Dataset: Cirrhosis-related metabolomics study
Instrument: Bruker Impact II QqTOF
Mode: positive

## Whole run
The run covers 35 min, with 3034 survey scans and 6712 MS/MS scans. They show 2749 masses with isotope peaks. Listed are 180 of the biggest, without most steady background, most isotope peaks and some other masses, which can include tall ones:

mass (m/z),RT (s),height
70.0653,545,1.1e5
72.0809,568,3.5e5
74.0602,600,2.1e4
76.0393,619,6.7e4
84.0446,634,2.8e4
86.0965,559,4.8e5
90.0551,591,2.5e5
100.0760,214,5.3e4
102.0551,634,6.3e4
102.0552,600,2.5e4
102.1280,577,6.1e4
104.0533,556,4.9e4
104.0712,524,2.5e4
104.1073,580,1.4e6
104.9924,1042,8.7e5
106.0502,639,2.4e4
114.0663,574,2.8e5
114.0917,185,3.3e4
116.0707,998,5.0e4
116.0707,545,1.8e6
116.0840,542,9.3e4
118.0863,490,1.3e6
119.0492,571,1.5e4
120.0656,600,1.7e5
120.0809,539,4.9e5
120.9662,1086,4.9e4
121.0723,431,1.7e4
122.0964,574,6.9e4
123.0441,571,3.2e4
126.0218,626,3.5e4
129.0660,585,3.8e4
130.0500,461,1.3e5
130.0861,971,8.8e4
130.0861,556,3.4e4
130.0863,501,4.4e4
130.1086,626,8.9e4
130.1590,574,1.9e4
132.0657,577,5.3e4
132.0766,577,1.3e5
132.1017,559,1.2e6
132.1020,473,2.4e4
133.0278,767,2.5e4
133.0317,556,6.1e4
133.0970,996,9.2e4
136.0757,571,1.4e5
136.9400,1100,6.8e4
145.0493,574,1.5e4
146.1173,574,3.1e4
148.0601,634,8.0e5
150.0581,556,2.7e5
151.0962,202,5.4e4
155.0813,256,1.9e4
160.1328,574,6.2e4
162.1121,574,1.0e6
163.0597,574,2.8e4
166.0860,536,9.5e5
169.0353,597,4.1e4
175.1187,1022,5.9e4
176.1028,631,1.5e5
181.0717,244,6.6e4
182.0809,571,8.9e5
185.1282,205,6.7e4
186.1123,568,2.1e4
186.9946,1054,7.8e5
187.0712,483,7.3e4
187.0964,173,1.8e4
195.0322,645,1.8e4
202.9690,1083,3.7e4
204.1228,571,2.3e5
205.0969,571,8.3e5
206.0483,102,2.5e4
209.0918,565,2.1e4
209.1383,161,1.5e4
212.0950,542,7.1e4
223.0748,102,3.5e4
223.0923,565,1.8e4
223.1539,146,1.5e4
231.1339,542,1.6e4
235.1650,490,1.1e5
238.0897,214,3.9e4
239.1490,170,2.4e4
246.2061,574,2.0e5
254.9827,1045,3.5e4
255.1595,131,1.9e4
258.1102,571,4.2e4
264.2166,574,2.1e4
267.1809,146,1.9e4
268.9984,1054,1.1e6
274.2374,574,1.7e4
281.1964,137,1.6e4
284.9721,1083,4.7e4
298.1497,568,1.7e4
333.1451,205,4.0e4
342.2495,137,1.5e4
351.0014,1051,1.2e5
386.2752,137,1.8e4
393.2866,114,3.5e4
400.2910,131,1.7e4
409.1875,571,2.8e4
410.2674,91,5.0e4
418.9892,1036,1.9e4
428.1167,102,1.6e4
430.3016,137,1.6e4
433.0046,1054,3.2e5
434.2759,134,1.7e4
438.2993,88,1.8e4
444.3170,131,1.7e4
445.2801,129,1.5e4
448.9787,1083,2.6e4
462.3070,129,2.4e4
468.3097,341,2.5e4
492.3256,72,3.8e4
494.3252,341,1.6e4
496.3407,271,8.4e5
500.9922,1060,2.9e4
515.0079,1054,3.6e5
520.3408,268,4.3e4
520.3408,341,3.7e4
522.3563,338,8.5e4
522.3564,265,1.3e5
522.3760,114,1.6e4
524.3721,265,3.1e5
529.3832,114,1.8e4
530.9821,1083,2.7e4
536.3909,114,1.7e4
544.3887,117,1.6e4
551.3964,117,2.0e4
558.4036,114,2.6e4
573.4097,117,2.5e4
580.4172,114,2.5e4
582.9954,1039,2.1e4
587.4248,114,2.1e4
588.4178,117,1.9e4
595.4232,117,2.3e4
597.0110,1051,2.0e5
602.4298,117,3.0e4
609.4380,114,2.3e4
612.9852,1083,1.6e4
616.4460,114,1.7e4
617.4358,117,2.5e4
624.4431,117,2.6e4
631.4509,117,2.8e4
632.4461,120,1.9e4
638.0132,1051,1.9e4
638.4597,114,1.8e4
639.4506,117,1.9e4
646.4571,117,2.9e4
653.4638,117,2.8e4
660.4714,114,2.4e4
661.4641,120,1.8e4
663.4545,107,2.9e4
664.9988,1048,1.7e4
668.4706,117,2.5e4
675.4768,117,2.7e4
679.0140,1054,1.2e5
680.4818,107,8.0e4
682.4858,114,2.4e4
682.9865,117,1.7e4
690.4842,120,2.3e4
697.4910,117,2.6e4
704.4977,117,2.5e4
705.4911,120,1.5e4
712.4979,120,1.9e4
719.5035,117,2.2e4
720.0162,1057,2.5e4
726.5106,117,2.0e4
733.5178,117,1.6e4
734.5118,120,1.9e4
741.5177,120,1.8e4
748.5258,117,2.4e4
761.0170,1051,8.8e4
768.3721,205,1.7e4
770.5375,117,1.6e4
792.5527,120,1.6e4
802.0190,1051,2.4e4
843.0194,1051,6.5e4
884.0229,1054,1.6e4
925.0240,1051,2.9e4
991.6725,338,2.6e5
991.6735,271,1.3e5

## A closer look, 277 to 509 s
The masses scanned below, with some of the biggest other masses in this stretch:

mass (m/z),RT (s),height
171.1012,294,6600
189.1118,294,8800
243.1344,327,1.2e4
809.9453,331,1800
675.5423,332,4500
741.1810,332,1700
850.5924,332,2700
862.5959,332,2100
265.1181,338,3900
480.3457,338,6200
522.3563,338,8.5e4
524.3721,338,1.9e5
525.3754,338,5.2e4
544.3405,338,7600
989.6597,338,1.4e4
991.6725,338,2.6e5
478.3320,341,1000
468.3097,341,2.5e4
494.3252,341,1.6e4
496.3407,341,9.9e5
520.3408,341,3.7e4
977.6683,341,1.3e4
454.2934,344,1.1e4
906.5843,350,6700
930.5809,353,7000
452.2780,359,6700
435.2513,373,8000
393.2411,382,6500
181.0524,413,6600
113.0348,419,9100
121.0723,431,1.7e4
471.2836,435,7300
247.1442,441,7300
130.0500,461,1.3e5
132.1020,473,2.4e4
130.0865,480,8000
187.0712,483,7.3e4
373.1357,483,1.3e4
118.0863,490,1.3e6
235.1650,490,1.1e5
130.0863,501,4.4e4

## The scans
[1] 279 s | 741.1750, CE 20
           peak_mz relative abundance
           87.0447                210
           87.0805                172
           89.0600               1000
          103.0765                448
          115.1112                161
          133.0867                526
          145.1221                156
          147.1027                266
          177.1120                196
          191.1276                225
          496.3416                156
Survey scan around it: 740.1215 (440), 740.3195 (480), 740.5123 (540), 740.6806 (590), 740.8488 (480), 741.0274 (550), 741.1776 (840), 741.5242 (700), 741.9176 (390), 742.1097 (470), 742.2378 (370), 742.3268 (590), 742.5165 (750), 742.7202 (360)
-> Candidate ion formulas, none certain: C28H37O23+ 0.13. Fragments with one fitting formula: 89.0600 C4H9O2+, 87.0447 C4H7O2+. Commonly read as 89.0600 (polyethylene glycol unit), though other structures fit. The spectrum may be mixed.

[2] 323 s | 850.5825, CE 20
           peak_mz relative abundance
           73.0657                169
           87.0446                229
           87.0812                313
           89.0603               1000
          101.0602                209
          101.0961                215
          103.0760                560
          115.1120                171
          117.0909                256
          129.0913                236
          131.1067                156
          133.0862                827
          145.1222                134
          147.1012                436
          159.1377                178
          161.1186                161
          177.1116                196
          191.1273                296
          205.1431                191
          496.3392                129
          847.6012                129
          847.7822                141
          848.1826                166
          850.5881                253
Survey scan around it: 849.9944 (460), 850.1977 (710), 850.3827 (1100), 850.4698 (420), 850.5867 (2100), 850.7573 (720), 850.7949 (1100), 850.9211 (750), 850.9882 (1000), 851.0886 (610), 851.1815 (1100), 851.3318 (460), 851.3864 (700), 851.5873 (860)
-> Fragments with one fitting formula: 89.0603 C4H9O2+, 87.0446 C4H7O2+. Commonly read as 89.0603 (polyethylene glycol unit), though other structures fit. The spectrum may be mixed.

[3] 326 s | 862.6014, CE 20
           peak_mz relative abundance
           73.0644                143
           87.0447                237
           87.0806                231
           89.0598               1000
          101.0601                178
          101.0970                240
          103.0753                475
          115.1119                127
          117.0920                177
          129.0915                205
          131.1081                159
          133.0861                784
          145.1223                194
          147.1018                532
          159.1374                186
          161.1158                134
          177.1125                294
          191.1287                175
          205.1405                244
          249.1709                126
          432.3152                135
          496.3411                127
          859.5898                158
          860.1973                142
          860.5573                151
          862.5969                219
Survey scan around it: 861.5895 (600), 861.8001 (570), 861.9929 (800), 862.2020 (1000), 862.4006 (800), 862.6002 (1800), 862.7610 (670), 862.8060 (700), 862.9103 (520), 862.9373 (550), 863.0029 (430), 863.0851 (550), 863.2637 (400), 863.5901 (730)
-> Fragments with one fitting formula: 89.0598 C4H9O2+, 87.0447 C4H7O2+. Commonly read as 89.0598 (polyethylene glycol unit), though other structures fit. The spectrum may be mixed.

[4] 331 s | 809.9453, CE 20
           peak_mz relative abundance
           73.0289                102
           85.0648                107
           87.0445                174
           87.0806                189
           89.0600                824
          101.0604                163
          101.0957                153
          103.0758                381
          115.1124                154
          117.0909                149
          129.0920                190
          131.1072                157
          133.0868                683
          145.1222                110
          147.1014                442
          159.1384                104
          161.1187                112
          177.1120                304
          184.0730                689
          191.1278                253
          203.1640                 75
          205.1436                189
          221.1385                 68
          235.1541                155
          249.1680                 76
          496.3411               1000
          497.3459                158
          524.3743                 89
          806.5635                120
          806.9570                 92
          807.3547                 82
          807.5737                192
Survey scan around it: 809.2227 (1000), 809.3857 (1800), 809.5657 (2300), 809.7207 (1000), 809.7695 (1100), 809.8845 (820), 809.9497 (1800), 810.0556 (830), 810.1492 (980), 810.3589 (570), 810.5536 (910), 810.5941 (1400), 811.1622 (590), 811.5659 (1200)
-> Fragments with one fitting formula: 89.0600 C4H9O2+, 87.0445 C4H7O2+, 73.0289 C3H5O2+. Commonly read as 89.0600 (polyethylene glycol unit), though other structures fit. The spectrum may be mixed.

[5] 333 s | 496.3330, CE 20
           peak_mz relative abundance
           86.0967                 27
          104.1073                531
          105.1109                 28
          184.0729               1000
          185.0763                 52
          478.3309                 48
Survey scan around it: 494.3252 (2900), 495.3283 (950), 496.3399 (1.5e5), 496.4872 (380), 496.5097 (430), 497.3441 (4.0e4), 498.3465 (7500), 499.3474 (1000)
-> The ion is C24H51NO7P+. (p = 1.00). Class: Glycerophospholipids.
Fragment ions: 104.1073 = C5H14NO+; 184.0729 = C5H15NO4P+; 478.3309 = C24H49NO6P+

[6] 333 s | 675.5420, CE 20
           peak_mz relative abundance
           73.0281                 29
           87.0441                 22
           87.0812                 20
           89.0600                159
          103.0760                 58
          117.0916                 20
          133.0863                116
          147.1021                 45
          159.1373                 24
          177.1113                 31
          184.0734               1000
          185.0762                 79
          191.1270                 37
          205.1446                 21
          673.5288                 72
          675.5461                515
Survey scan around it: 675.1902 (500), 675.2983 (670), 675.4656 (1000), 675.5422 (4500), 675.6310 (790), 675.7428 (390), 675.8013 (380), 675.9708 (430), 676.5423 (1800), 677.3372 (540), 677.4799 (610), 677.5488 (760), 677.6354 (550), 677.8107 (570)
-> Lipid: SM 32:1;O2 (C37H75N2O6P, [M+H]+). Sum composition; the individual chains are not resolved.
Fragment ions: 103.0760 = C5H11O2+; 147.1021 = C7H15O3+; 184.0734 = C5H15NO4P+; 675.5461 = precursor

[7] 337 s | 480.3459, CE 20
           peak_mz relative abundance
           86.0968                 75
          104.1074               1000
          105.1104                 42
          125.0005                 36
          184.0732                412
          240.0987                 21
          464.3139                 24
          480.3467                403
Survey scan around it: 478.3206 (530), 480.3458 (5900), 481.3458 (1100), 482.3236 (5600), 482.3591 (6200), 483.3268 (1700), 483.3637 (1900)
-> The ion is C24H51NO6P+. (p = 1.00). Class: Glycerophospholipids.
Fragment ions: 86.0968 = C5H12N+; 104.1074 = C5H14NO+; 184.0732 = C5H15NO4P+; 480.3467 = precursor

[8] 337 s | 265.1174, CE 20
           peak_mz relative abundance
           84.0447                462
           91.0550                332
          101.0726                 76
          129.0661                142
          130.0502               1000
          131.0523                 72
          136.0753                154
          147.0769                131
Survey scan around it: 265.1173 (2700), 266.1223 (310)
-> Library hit: Phenylacetylglutamine; C13H16N2O4; [M+H]+; NC(=O)CCC(NC(=O)Cc1ccccc1)C(=O)O.
Fragment ions: 84.0447 = C4H6NO+; 91.0550 = C7H7+ benzyl/tropylium; 101.0726 = C4H9N2O+; 129.0661 = C5H9N2O2+; 130.0502 = C5H8NO3+ (piece *C(CCC(N)=O)C(=O)O); 136.0753 = C8H10NO+ (piece *NC(=O)Cc1ccccc1); 147.0769 = C5H11N2O3+ (piece *NC(CCC(N)=O)C(=O)O)

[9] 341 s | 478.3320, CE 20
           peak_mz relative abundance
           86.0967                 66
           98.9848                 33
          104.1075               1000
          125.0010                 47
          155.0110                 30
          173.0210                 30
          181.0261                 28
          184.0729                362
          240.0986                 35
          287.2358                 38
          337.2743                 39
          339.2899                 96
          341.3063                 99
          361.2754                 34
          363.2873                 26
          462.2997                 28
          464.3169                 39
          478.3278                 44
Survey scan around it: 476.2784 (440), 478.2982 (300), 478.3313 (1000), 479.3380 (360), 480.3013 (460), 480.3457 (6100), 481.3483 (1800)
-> Tentative composition C24H49NO6P+. Another ion of the same compound would help confirm this. (p = 0.72).
Fragment ions: 86.0967 = C5H12N+; 104.1075 = C5H14NO+; 125.0010 = C2H6O4P+; 184.0729 = C5H15NO4P+; 339.2899 = C21H39O3+; 341.3063 = C21H41O3+; 478.3278 = precursor

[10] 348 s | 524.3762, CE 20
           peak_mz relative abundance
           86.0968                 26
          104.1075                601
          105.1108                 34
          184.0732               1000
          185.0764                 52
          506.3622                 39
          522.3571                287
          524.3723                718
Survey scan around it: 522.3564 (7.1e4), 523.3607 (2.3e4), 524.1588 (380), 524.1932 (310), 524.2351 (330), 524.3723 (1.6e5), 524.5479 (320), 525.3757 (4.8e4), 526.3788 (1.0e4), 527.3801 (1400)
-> C26H54NO7P, seen as [M+H]+: LPC 18:0.
Fragment ions: 86.0968 = C5H12N+; 104.1075 = C5H14NO+; 184.0732 = C5H15NO4P+; 506.3622 = C26H53NO6P+; 524.3723 = precursor

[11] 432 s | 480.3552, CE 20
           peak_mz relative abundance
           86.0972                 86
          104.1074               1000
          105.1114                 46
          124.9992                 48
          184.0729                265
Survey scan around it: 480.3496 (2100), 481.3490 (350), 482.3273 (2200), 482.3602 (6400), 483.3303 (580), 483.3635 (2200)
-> Fragments with one fitting formula: 104.1074 C5H14NO+, 86.0972 C5H12N+. Commonly read as 104.1074 (choline), though other structures fit.

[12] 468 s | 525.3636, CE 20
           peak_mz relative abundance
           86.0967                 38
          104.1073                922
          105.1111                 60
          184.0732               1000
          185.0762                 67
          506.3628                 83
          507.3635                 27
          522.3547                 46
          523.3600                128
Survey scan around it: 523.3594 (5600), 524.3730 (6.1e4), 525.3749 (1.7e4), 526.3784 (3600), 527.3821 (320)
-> Tentative composition C25H54N2O7P+. (p = 0.85). Class: Glycerophospholipids.
Fragment ions: 104.1073 = C5H14NO+; 184.0732 = C5H15NO4P+

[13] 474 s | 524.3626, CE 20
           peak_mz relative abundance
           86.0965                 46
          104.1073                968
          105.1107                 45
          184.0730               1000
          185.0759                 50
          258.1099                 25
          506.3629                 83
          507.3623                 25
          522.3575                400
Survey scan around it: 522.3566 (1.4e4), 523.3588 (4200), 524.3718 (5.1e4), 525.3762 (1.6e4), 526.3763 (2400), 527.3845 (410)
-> Tentative composition C26H53NO7P+. The selected precursor is its M+2 isotope peak. (p = 0.57)

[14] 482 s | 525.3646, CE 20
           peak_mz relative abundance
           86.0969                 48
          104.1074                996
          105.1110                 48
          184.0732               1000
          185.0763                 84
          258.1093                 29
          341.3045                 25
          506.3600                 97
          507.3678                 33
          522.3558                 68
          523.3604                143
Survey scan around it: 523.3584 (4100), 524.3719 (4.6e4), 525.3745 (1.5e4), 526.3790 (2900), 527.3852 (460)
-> Tentative composition C25H54N2O7P+. (p = 0.85). Class: Glycerophospholipids.
Fragment ions: 86.0969 = C5H12N+; 104.1074 = C5H14NO+; 184.0732 = C5H15NO4P+

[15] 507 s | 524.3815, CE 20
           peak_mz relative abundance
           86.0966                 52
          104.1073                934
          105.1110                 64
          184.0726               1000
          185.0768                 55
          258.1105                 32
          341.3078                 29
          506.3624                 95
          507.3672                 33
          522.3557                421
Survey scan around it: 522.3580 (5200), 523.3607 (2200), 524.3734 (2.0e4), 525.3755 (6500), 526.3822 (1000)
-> Fragments with one fitting formula: 104.1073 C5H14NO+, 86.0966 C5H12N+. Commonly read as 104.1073 (choline), though other structures fit.

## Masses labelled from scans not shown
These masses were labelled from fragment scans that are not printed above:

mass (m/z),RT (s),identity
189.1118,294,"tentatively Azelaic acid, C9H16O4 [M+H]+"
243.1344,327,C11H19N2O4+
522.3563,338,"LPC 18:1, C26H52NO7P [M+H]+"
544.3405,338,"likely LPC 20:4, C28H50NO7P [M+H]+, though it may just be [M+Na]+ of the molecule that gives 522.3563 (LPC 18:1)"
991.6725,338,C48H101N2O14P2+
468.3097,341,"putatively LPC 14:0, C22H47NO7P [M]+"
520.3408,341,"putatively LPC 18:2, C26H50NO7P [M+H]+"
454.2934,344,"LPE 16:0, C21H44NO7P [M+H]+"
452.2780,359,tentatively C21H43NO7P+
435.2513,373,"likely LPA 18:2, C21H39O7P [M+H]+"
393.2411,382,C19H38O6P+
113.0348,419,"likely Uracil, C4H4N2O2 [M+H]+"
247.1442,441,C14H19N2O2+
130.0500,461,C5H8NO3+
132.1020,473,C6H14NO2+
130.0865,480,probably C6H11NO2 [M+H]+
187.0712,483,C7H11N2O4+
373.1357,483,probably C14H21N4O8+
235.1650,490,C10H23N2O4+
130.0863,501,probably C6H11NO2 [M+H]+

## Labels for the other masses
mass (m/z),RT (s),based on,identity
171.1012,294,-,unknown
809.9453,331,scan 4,unknown
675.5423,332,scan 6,"SM 32:1;O2, C37H75N2O6P [M+H]+"
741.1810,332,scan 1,unknown
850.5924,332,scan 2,unknown
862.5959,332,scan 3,unknown
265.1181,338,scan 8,"putatively Phenylacetylglutamine, C13H16N2O4 [M+H]+"
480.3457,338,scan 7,C24H51NO6P+
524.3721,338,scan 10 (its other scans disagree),"putatively LPC 18:0, C26H54NO7P [M+H]+"
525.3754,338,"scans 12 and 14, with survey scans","probably an isotope peak of 524.3721, and not the ion that its scan alone suggests"
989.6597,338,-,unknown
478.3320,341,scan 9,tentatively C24H49NO6P+
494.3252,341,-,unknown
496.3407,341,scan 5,C24H51NO7P+
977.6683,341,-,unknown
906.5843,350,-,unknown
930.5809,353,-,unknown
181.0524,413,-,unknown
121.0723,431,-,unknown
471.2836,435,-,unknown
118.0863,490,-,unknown